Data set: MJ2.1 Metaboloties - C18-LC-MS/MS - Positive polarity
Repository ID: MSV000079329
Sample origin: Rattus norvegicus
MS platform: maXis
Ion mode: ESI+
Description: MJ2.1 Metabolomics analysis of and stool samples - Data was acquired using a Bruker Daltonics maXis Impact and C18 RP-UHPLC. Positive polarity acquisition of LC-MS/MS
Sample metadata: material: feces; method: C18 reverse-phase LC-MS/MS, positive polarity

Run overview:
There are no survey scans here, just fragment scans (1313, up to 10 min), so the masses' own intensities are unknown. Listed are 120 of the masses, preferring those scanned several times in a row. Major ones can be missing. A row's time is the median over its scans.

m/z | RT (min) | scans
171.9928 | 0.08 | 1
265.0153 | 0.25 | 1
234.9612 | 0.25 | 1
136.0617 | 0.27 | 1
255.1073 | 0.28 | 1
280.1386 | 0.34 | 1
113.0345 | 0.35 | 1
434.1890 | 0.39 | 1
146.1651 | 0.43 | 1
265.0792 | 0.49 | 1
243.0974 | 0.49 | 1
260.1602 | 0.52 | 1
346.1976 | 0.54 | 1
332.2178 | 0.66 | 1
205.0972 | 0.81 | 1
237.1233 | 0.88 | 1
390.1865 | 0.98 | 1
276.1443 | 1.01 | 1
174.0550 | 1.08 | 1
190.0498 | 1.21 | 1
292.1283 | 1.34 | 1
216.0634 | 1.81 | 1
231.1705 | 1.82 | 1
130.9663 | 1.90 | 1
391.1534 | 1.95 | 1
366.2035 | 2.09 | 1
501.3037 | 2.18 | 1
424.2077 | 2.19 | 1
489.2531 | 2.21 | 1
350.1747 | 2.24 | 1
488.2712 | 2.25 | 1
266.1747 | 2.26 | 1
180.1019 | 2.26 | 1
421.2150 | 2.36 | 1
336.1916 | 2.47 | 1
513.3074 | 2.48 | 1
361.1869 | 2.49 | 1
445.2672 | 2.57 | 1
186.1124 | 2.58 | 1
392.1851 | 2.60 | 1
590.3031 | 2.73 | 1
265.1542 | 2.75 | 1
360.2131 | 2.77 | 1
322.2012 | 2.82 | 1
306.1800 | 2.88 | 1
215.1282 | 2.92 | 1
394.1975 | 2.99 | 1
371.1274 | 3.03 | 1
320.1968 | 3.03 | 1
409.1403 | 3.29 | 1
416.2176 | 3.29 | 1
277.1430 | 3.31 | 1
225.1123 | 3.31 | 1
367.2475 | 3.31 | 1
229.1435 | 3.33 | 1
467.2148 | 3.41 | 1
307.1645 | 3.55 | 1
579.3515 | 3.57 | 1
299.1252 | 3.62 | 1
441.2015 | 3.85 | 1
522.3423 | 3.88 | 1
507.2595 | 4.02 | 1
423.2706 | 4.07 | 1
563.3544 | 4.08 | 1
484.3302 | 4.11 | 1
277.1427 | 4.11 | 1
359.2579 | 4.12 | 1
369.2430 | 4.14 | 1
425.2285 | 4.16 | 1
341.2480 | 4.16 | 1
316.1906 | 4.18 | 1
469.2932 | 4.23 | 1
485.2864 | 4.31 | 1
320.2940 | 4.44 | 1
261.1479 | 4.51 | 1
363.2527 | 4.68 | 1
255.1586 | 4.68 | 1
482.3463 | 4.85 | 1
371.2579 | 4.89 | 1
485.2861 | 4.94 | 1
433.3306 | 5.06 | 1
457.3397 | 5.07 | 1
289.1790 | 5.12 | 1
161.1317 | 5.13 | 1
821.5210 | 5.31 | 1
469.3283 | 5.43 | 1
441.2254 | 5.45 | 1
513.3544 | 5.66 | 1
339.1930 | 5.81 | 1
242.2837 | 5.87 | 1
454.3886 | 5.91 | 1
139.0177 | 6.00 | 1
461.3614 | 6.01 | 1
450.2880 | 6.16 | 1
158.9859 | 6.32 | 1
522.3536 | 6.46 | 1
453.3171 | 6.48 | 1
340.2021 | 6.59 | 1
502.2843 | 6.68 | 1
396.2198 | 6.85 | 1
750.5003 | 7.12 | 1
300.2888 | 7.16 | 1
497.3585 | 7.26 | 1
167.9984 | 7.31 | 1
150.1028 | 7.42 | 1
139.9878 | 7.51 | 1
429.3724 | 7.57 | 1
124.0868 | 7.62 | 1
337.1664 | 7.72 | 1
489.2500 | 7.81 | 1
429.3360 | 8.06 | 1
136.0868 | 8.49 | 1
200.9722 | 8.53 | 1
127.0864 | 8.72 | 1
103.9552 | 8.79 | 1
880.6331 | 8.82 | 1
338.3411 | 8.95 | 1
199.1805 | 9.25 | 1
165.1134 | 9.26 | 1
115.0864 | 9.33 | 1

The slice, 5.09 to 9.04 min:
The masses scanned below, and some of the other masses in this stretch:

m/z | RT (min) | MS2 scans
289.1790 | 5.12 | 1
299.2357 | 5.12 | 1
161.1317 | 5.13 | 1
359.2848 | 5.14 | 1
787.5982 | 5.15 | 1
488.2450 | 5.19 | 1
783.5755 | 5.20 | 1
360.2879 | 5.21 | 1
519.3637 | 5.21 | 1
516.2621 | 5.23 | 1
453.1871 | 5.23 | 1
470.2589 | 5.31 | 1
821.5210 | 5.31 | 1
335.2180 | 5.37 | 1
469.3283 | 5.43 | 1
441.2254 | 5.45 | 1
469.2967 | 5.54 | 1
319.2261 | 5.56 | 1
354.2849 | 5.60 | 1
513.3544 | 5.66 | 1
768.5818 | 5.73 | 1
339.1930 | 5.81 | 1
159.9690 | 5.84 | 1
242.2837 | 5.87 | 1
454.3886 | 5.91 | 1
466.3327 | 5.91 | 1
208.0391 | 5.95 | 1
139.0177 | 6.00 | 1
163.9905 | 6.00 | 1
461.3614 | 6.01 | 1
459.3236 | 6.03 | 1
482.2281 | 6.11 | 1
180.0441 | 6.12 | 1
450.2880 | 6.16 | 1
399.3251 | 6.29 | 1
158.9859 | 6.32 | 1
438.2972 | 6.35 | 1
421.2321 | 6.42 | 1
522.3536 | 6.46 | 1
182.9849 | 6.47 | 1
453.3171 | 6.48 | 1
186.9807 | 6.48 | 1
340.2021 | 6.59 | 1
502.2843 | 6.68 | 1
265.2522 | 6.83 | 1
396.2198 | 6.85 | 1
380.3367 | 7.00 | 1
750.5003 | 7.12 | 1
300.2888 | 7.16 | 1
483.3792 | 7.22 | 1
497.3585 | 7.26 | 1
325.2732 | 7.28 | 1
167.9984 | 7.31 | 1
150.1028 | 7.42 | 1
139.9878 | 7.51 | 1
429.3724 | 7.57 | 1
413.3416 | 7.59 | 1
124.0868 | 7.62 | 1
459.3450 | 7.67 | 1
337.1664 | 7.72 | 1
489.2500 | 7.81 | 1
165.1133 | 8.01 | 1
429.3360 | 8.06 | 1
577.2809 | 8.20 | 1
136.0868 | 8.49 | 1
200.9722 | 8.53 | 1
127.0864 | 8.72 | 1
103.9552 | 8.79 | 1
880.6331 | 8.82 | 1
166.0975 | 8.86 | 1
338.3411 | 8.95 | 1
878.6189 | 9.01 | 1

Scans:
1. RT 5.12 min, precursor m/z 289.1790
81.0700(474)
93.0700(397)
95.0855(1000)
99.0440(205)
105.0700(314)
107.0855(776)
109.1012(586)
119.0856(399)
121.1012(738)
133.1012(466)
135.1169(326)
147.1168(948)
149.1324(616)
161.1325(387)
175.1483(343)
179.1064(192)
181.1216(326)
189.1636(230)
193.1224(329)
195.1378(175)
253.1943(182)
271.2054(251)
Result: Tentative composition C18H25O3+. A better scan would help confirm this. Confidence 0.88.
Peaks:
- 81.0700 = C6H9+
- 93.0700 = C7H9+
- 95.0855 = C7H11+
- 99.0440 = C5H7O2+
- 105.0700 = C8H9+
- 107.0855 = C8H11+
- 109.1012 = C8H13+
- 119.0856 = C9H11+
- 121.1012 = C9H13+
- 133.1012 = C10H13+
- 135.1169 = C10H15+
- 147.1168 = C11H15+
- 149.1324 = C11H17+
- 161.1325 = C12H17+
- 175.1483 = C13H19+
- 179.1064 = C11H15O2+
- 181.1216 = C11H17O2+
- 189.1636 = C14H21+
- 193.1224 = C12H17O2+
- 195.1378 = C12H19O2+

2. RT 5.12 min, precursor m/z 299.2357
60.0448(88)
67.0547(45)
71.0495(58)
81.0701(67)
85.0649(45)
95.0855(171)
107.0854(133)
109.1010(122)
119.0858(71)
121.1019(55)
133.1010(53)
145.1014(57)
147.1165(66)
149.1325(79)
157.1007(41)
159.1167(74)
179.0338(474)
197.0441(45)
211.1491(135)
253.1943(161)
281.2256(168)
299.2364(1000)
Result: Tentative composition C21H31O+. Confidence 0.80.
Peaks:
- 67.0547 = C5H7+
- 71.0495 = C4H7O+
- 81.0701 = C6H9+
- 85.0649 = C5H9O+
- 95.0855 = C7H11+
- 107.0854 = C8H11+
- 109.1010 = C8H13+
- 119.0858 = C9H11+
- 121.1019 = C9H13+
- 133.1010 = C10H13+
- 145.1014 = C11H13+
- 147.1165 = C11H15+
- 149.1325 = C11H17+
- 157.1007 = C12H13+
- 159.1167 = C12H15+
- 253.1943 = C19H25+
- 281.2256 = C21H29+
- 299.2364 = precursor

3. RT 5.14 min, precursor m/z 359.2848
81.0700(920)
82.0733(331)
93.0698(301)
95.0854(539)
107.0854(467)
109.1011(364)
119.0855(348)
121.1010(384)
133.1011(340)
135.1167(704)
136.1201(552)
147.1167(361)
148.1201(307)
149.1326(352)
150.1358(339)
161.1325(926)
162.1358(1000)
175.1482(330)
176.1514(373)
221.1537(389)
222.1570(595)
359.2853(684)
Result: By mass alone: 149.1326 C11H17+, 147.1167 C11H15+, 135.1167 C10H15+, 133.1011 C10H13+, 121.1010 C9H13+, 119.0855 C9H11+, 109.1011 C8H13+, 107.0854 C8H11+, 95.0854 C7H11+, 93.0698 C7H9+, 81.0700 C6H9+.

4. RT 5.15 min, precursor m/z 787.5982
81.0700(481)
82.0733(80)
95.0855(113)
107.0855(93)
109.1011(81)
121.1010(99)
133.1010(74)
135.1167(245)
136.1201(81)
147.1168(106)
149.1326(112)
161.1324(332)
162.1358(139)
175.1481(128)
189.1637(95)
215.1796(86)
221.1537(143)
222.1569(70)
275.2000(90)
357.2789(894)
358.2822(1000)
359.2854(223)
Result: Composition C48H81O8+; not identified further. What was isolated is the M+2 isotope of that ion. Confidence 0.94.

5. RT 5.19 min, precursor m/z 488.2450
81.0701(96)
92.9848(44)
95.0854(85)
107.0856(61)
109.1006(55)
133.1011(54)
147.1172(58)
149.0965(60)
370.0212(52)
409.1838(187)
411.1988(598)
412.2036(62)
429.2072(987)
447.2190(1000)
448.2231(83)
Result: By mass alone: 149.0965 C10H13O+, 147.1172 C11H15+, 133.1011 C10H13+, 109.1006 C8H13+, 107.0856 C8H11+, 95.0854 C7H11+, 81.0701 C6H9+.

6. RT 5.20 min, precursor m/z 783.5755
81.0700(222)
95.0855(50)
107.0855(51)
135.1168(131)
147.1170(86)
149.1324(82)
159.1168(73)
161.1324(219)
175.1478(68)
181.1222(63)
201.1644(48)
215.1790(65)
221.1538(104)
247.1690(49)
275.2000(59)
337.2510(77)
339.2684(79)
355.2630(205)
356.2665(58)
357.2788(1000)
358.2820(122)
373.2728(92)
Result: Tentative composition C48H79O8+. Confidence 0.58.
Peaks:
- 81.0700 = C6H9+
- 95.0855 = C7H11+
- 107.0855 = C8H11+
- 135.1168 = C10H15+
- 147.1170 = C11H15+
- 149.1324 = C11H17+
- 159.1168 = C12H15+
- 161.1324 = C12H17+
- 175.1478 = C13H19+
- 181.1222 = C11H17O2+
- 201.1644 = C15H21+
- 215.1790 = C16H23+
- 221.1538 = C14H21O2+
- 247.1690 = C16H23O2+
- 275.2000 = C18H27O2+
- 339.2684 = C24H35O+
- 355.2630 = C24H35O2+
- 357.2788 = C24H37O2+
- 373.2728 = C24H37O3+
Ranked candidates for C48H78O8 [M+H]+:
- CC(CCC(=O)O)C1CCC2C3C(O)CC4CC(OC(=O)CCC(C)C5CCC6C7C(O)CC8CC(O)CCC8(C)C7CC(O)C56C)CCC4(C)C3CCC12C, p=8%
- CC(CCC(=O)OC1CCC2(C)C(C1)CC(O)C1C2CC(O)C2(C)C(C(C)CCC(=O)O)CCC12)C1CCC2C3CCC4CC(O)CCC4(C)C3CC(O)C12C, p=3%
- not listed, p=89%

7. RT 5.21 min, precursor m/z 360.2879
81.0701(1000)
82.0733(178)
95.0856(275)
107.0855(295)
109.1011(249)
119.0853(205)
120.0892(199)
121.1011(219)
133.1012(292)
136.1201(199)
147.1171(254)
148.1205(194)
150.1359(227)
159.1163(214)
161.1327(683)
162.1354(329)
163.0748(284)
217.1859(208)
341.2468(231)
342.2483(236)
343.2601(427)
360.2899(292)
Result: Tentative composition C23H38NO2+. Confidence 0.72.
Peaks:
- 81.0701 = C6H9+
- 95.0856 = C7H11+
- 107.0855 = C8H11+
- 109.1011 = C8H13+
- 119.0853 = C9H11+
- 121.1011 = C9H13+
- 133.1012 = C10H13+
- 147.1171 = C11H15+
- 159.1163 = C12H15+
- 161.1327 = C12H17+
- 163.0748 = C10H11O2+
- 360.2899 = precursor

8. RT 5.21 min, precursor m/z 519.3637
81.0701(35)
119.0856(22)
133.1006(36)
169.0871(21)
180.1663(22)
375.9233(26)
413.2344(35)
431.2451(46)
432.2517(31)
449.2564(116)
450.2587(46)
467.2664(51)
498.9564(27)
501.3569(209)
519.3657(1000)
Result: Ion C29H52NaO6+, likely [M+Na]+ of C29H52O6; structure open.

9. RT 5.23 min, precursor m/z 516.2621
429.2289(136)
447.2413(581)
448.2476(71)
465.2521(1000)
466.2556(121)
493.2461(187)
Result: Formula candidates: C25H42NO8S+ 0.65.

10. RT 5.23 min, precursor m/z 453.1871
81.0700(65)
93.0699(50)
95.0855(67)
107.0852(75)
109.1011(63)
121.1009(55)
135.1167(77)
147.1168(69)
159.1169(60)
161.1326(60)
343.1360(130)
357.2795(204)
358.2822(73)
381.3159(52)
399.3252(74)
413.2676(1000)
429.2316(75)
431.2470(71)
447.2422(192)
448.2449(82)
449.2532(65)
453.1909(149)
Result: By mass alone: 161.1326 C12H17+, 159.1169 C12H15+, 147.1168 C11H15+, 135.1167 C10H15+, 121.1009 C9H13+, 109.1011 C8H13+, 107.0852 C8H11+, 95.0855 C7H11+, 93.0699 C7H9+, 81.0700 C6H9+.

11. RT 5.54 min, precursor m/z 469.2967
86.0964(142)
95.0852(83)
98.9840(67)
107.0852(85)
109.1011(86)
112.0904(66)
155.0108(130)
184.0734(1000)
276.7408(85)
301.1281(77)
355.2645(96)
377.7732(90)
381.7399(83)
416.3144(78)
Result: By mass alone: 109.1011 C8H13+, 107.0852 C8H11+, 95.0852 C7H11+, 86.0964 C5H12N+.

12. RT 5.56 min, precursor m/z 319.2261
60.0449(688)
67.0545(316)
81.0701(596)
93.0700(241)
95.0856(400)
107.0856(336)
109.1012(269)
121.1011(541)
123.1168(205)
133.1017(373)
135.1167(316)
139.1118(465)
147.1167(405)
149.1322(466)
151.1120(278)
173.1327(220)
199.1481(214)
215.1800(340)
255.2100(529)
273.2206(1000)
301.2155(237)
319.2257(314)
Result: Ion C20H31O3+, likely [M+H]+ of C20H30O3; structure open. Confidence 0.71. Likely class: Prenol lipids.
Peaks:
- 67.0545 = C5H7+
- 81.0701 = C6H9+
- 93.0700 = C7H9+
- 95.0856 = C7H11+
- 107.0856 = C8H11+
- 109.1012 = C8H13+
- 121.1011 = C9H13+
- 123.1168 = C9H15+
- 133.1017 = C10H13+
- 135.1167 = C10H15+
- 139.1118 = C9H15O+
- 147.1167 = C11H15+
- 149.1322 = C11H17+
- 151.1120 = C10H15O+
- 173.1327 = C13H17+
- 199.1481 = C15H19+
- 215.1800 = C16H23+
- 255.2100 = C19H27+
- 273.2206 = C19H29O+
- 301.2155 = C20H29O2+
- 319.2257 = precursor
Ranked candidates:
- Steviol, C=C1CC23CCC4C(C)(C(=O)O)CCCC4(C)C2CCC1(O)C3 as [M+H]+, p=10%
- Isosteviol, CC12CCC3C(CCC4C(C)(C(=O)O)CCCC34C)(CC1=O)C2 as [M+H]+, p=8%
- C=C1CCC2C(C)(C(=O)O)CCCC2(C)C1CCC(=CCO)CO as [M+H-H2O]+, p=6%
- C=C1CCC2C(C)(C(=O)O)CCCC2(C)C1CCC1=CCOC1 as [M+H]+, p=3%
- not listed, p=73%

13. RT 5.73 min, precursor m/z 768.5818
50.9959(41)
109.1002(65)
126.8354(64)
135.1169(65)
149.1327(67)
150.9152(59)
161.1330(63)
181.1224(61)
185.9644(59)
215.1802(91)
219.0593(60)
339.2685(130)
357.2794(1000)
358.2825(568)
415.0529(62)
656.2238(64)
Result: By mass alone: 161.1330 C12H17+, 149.1327 C11H17+, 135.1169 C10H15+.

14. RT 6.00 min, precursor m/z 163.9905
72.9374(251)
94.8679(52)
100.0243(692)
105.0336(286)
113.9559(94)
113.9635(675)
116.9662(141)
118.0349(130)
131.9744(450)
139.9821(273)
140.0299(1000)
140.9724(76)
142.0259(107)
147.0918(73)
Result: Likely inorganic or metal-containing ion. A better scan would help confirm this. Confidence 0.72.

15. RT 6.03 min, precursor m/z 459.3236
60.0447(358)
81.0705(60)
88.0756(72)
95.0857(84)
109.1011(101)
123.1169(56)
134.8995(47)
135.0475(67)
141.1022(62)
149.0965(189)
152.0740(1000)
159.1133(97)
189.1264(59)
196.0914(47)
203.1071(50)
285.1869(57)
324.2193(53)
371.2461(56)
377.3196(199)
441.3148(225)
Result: Mass differences fit H2O to 441.3148. By mass alone: 159.1133 C7H15N2O2+, 149.0965 C10H13O+, 141.1022 C7H13N2O+, 123.1169 C9H15+, 109.1011 C8H13+, 95.0857 C7H11+, 88.0756 C4H10NO+, 81.0705 C6H9+, 60.0447 C2H6NO+. Formula candidates: C24H47N2O4S+ 0.31.

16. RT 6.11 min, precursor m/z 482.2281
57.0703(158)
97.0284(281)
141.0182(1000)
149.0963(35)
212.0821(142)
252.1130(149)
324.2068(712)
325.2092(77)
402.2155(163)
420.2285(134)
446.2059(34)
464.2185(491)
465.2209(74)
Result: Mass differences fit H2O to 464.2185. Formula candidates: C26H32N3O6+ 0.84. Top candidate: [M+H]+ of C26H31N3O6. If C26H32N3O6+: assigned product ions: 464.2185 C26H30N3O5+, 420.2285 C25H30N3O3+, 324.2068 C20H26N3O+, 252.1130 C15H14N3O+, 212.0821 C12H10N3O+, 141.0182 C6H5O4+, 97.0284 C5H5O2+, 57.0703 C4H9+.

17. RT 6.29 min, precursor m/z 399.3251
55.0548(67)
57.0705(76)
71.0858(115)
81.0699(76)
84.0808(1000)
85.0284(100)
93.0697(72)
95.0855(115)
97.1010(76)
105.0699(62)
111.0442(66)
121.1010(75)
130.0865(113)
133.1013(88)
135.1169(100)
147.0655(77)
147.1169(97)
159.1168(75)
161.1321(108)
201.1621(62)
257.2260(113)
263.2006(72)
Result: By mass alone: 161.1321 C12H17+, 159.1168 C12H15+, 147.1169 C11H15+, 135.1169 C10H15+, 133.1013 C10H13+, 130.0865 C6H12NO2+, 121.1010 C9H13+, 111.0442 C6H7O2+, 105.0699 C8H9+, 97.1010 C7H13+, 95.0855 C7H11+, 93.0697 C7H9+, 85.0284 C4H5O2+, 84.0808 C5H10N+, 81.0699 C6H9+, 71.0858 C5H11+, 57.0705 C4H9+, 55.0548 C4H7+. Commonly read as 84.0808 (lysine or pipecolate immonium), though other structures fit.

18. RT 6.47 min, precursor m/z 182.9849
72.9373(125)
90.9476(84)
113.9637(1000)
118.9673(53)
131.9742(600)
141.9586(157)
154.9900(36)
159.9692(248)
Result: Likely inorganic or metal-containing ion. Confidence 0.80.

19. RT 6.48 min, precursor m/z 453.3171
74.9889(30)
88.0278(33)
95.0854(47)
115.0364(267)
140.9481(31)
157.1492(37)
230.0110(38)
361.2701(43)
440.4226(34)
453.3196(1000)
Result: Tentative composition C24H46NaO6+. A better scan would help confirm this. Confidence 0.69.
Peaks:
- 95.0854 = C7H11+
- 115.0364 = C3H8NaO3+
- 361.2701 = C21H38NaO3+
- 453.3196 = precursor

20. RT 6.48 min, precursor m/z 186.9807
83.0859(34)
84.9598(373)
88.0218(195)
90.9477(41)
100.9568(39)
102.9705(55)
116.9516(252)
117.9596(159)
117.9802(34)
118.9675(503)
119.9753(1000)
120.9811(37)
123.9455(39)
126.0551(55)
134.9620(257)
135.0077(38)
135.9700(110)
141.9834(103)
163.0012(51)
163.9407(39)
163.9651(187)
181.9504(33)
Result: Likely inorganic or metal-containing ion. Confidence 0.80.

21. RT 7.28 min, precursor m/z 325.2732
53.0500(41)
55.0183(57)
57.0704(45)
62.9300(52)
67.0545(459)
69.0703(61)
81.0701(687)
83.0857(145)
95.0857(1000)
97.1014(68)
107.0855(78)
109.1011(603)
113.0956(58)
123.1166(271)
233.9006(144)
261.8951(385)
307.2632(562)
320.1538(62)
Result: Tentative composition C20H37O3+. The call may need more than this one scan. Confidence 0.73.
Peaks:
- 55.0183 = C3H3O+
- 57.0704 = C4H9+
- 67.0545 = C5H7+
- 69.0703 = C5H9+
- 81.0701 = C6H9+
- 83.0857 = C6H11+
- 95.0857 = C7H11+
- 97.1014 = C7H13+
- 107.0855 = C8H11+
- 109.1011 = C8H13+
- 113.0956 = C7H13O+
- 123.1166 = C9H15+
- 307.2632 = C20H35O2+

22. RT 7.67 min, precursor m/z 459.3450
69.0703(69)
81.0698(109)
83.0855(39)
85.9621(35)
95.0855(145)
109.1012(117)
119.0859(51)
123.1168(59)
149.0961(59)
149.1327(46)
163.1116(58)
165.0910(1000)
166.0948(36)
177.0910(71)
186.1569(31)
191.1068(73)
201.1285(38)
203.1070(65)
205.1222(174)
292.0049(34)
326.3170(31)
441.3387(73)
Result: Ion C29H47O4+, likely [M+H]+ of C29H46O4; structure open. Confidence 0.84. Likely class: Prenol lipids.
Peaks:
- 69.0703 = C5H9+
- 81.0698 = C6H9+
- 95.0855 = C7H11+
- 109.1012 = C8H13+
- 119.0859 = C9H11+
- 123.1168 = C9H15+
- 149.0961 = C10H13O+
- 149.1327 = C11H17+
- 163.1116 = C11H15O+
- 165.0910 = C10H13O2+
- 177.0910 = C11H13O2+
- 191.1068 = C12H15O2+
- 203.1070 = C13H15O2+
- 205.1222 = C13H17O2+
Ranked candidates for C29H46O4 [M+H]+:
- CC(=CCCC(C)CCCC(C)CCCC1(C)CCc2c(C)c(O)c(C)c(C)c2O1)C(=O)O (in silico), p=9%
- Cc1c(C)c2c(c(C=O)c1O)CCC(C)(C(=O)CCC(C)CCCC(C)CCCC(C)C)O2, p=7%
- Cc1c(C)c2c(c(C)c1OCCCCC(=O)O)CCC(C)(C=CCC(C)CCCC(C)C)O2, p=4%
- not listed, p=80%

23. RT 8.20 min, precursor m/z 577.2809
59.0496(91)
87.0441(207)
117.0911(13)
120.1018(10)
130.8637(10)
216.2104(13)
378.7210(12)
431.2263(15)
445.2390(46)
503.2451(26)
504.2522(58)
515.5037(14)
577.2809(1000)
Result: Tentative composition C35H37N4O4+. Confidence 0.65.
Peaks:
- 59.0496 = C3H7O+
- 87.0441 = C4H7O2+
- 117.0911 = C6H13O2+
- 120.1018 = C5H14NO2+
- 445.2390 = C30H29N4+
- 503.2451 = C32H31N4O2+
- 504.2522 = C34H34NO3+
- 577.2809 = precursor
Ranked candidates for C35H36N4O4 [M+H]+:
- C=CC1=C(C)C2=NC1=CC1=NC(=CC3=NC(=CC4=NC(=C2)C(C)=C4C)C(C)=C3CCC(=O)OC)C(CCC(=O)OC)=C1C (in silico), p=13%
- not listed, p=87%

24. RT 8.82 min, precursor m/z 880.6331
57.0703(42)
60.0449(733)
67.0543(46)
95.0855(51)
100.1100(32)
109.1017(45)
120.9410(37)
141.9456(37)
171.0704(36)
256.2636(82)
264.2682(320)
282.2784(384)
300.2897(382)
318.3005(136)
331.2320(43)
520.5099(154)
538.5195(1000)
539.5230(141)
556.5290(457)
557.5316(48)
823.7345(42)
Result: Mass differences fit C12H20O10 to 556.5290. By mass alone: 95.0855 C7H11+, 60.0449 C2H6NO+.

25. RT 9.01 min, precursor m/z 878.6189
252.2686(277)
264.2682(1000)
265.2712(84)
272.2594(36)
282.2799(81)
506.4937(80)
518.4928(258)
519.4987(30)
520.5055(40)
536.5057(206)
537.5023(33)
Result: A weak lead: Hex2Cer 34:1;O3, C46H87NO14, [M+H]+. Confidence 0.73.
Peaks:
- 252.2686 = C17H34N+
- 264.2682 = C18H34N+
- 282.2799 = C18H36NO+
- 506.4937 = C33H64NO2+
- 518.4928 = C34H64NO2+
- 536.5057 = C34H66NO3+

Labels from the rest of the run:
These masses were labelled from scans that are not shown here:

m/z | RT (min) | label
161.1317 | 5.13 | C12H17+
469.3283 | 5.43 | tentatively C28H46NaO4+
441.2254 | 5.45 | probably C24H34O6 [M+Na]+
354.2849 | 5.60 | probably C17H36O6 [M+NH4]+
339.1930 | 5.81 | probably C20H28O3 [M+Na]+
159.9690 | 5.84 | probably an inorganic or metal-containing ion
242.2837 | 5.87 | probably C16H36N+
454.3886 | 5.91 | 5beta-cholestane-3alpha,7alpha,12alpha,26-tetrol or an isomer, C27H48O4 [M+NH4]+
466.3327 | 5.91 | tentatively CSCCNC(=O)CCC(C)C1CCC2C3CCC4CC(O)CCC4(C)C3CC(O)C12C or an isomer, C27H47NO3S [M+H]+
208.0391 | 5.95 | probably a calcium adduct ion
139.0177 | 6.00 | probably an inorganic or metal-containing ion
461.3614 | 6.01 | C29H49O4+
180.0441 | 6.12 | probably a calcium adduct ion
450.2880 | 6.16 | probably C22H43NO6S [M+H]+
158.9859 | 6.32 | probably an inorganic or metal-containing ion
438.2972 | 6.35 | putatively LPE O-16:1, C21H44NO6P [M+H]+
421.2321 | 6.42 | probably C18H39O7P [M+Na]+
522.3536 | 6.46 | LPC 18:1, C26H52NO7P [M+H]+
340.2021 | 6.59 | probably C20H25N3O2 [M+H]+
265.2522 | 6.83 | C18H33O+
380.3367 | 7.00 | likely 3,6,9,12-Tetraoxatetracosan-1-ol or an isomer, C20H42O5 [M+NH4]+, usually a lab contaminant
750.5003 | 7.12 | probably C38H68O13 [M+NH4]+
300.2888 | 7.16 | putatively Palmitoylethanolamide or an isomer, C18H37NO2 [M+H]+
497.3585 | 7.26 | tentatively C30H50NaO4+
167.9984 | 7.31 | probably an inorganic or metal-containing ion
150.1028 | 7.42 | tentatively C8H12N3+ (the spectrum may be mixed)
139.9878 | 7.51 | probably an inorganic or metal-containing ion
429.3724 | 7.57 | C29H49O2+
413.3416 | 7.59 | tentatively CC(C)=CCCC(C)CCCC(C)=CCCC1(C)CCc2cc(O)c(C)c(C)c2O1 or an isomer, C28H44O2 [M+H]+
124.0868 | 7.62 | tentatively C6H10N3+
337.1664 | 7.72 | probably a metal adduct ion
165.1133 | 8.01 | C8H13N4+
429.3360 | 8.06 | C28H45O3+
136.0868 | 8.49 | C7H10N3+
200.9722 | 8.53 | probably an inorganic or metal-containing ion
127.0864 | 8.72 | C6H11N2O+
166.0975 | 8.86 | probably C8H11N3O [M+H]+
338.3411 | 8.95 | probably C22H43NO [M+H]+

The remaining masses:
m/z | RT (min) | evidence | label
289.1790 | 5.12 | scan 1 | tentatively C18H25O3+
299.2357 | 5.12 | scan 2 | tentatively C21H31O+
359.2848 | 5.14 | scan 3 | unknown
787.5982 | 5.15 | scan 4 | perhaps an isotope peak of C48H81O8+
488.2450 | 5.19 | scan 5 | unknown
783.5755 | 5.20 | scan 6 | tentatively C48H79O8+
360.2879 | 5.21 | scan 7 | tentatively C23H38NO2+
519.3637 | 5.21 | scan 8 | probably C29H52O6 [M+Na]+
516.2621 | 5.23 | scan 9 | unknown
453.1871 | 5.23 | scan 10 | unknown
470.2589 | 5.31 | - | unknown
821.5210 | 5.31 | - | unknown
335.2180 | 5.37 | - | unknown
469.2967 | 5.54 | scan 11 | unknown
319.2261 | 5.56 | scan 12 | probably C20H30O3 [M+H]+
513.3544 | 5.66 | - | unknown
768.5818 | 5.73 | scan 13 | unknown
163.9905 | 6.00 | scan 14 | probably an inorganic or metal-containing ion
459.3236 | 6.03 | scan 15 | unknown
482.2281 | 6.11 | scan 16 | unknown
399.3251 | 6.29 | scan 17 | unknown
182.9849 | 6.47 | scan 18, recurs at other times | probably an inorganic or metal-containing ion (perhaps background, or a peak's tail)
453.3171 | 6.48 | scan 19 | tentatively C24H46NaO6+
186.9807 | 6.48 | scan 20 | probably an inorganic or metal-containing ion
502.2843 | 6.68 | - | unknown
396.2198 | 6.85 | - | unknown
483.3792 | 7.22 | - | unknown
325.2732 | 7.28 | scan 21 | tentatively C20H37O3+
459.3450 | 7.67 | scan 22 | probably C29H46O4 [M+H]+
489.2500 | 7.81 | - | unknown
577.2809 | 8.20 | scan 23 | tentatively C35H37N4O4+
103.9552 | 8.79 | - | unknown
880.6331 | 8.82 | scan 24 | unknown
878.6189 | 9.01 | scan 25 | tentatively Hex2Cer 34:1;O3, C46H87NO14 [M+H]+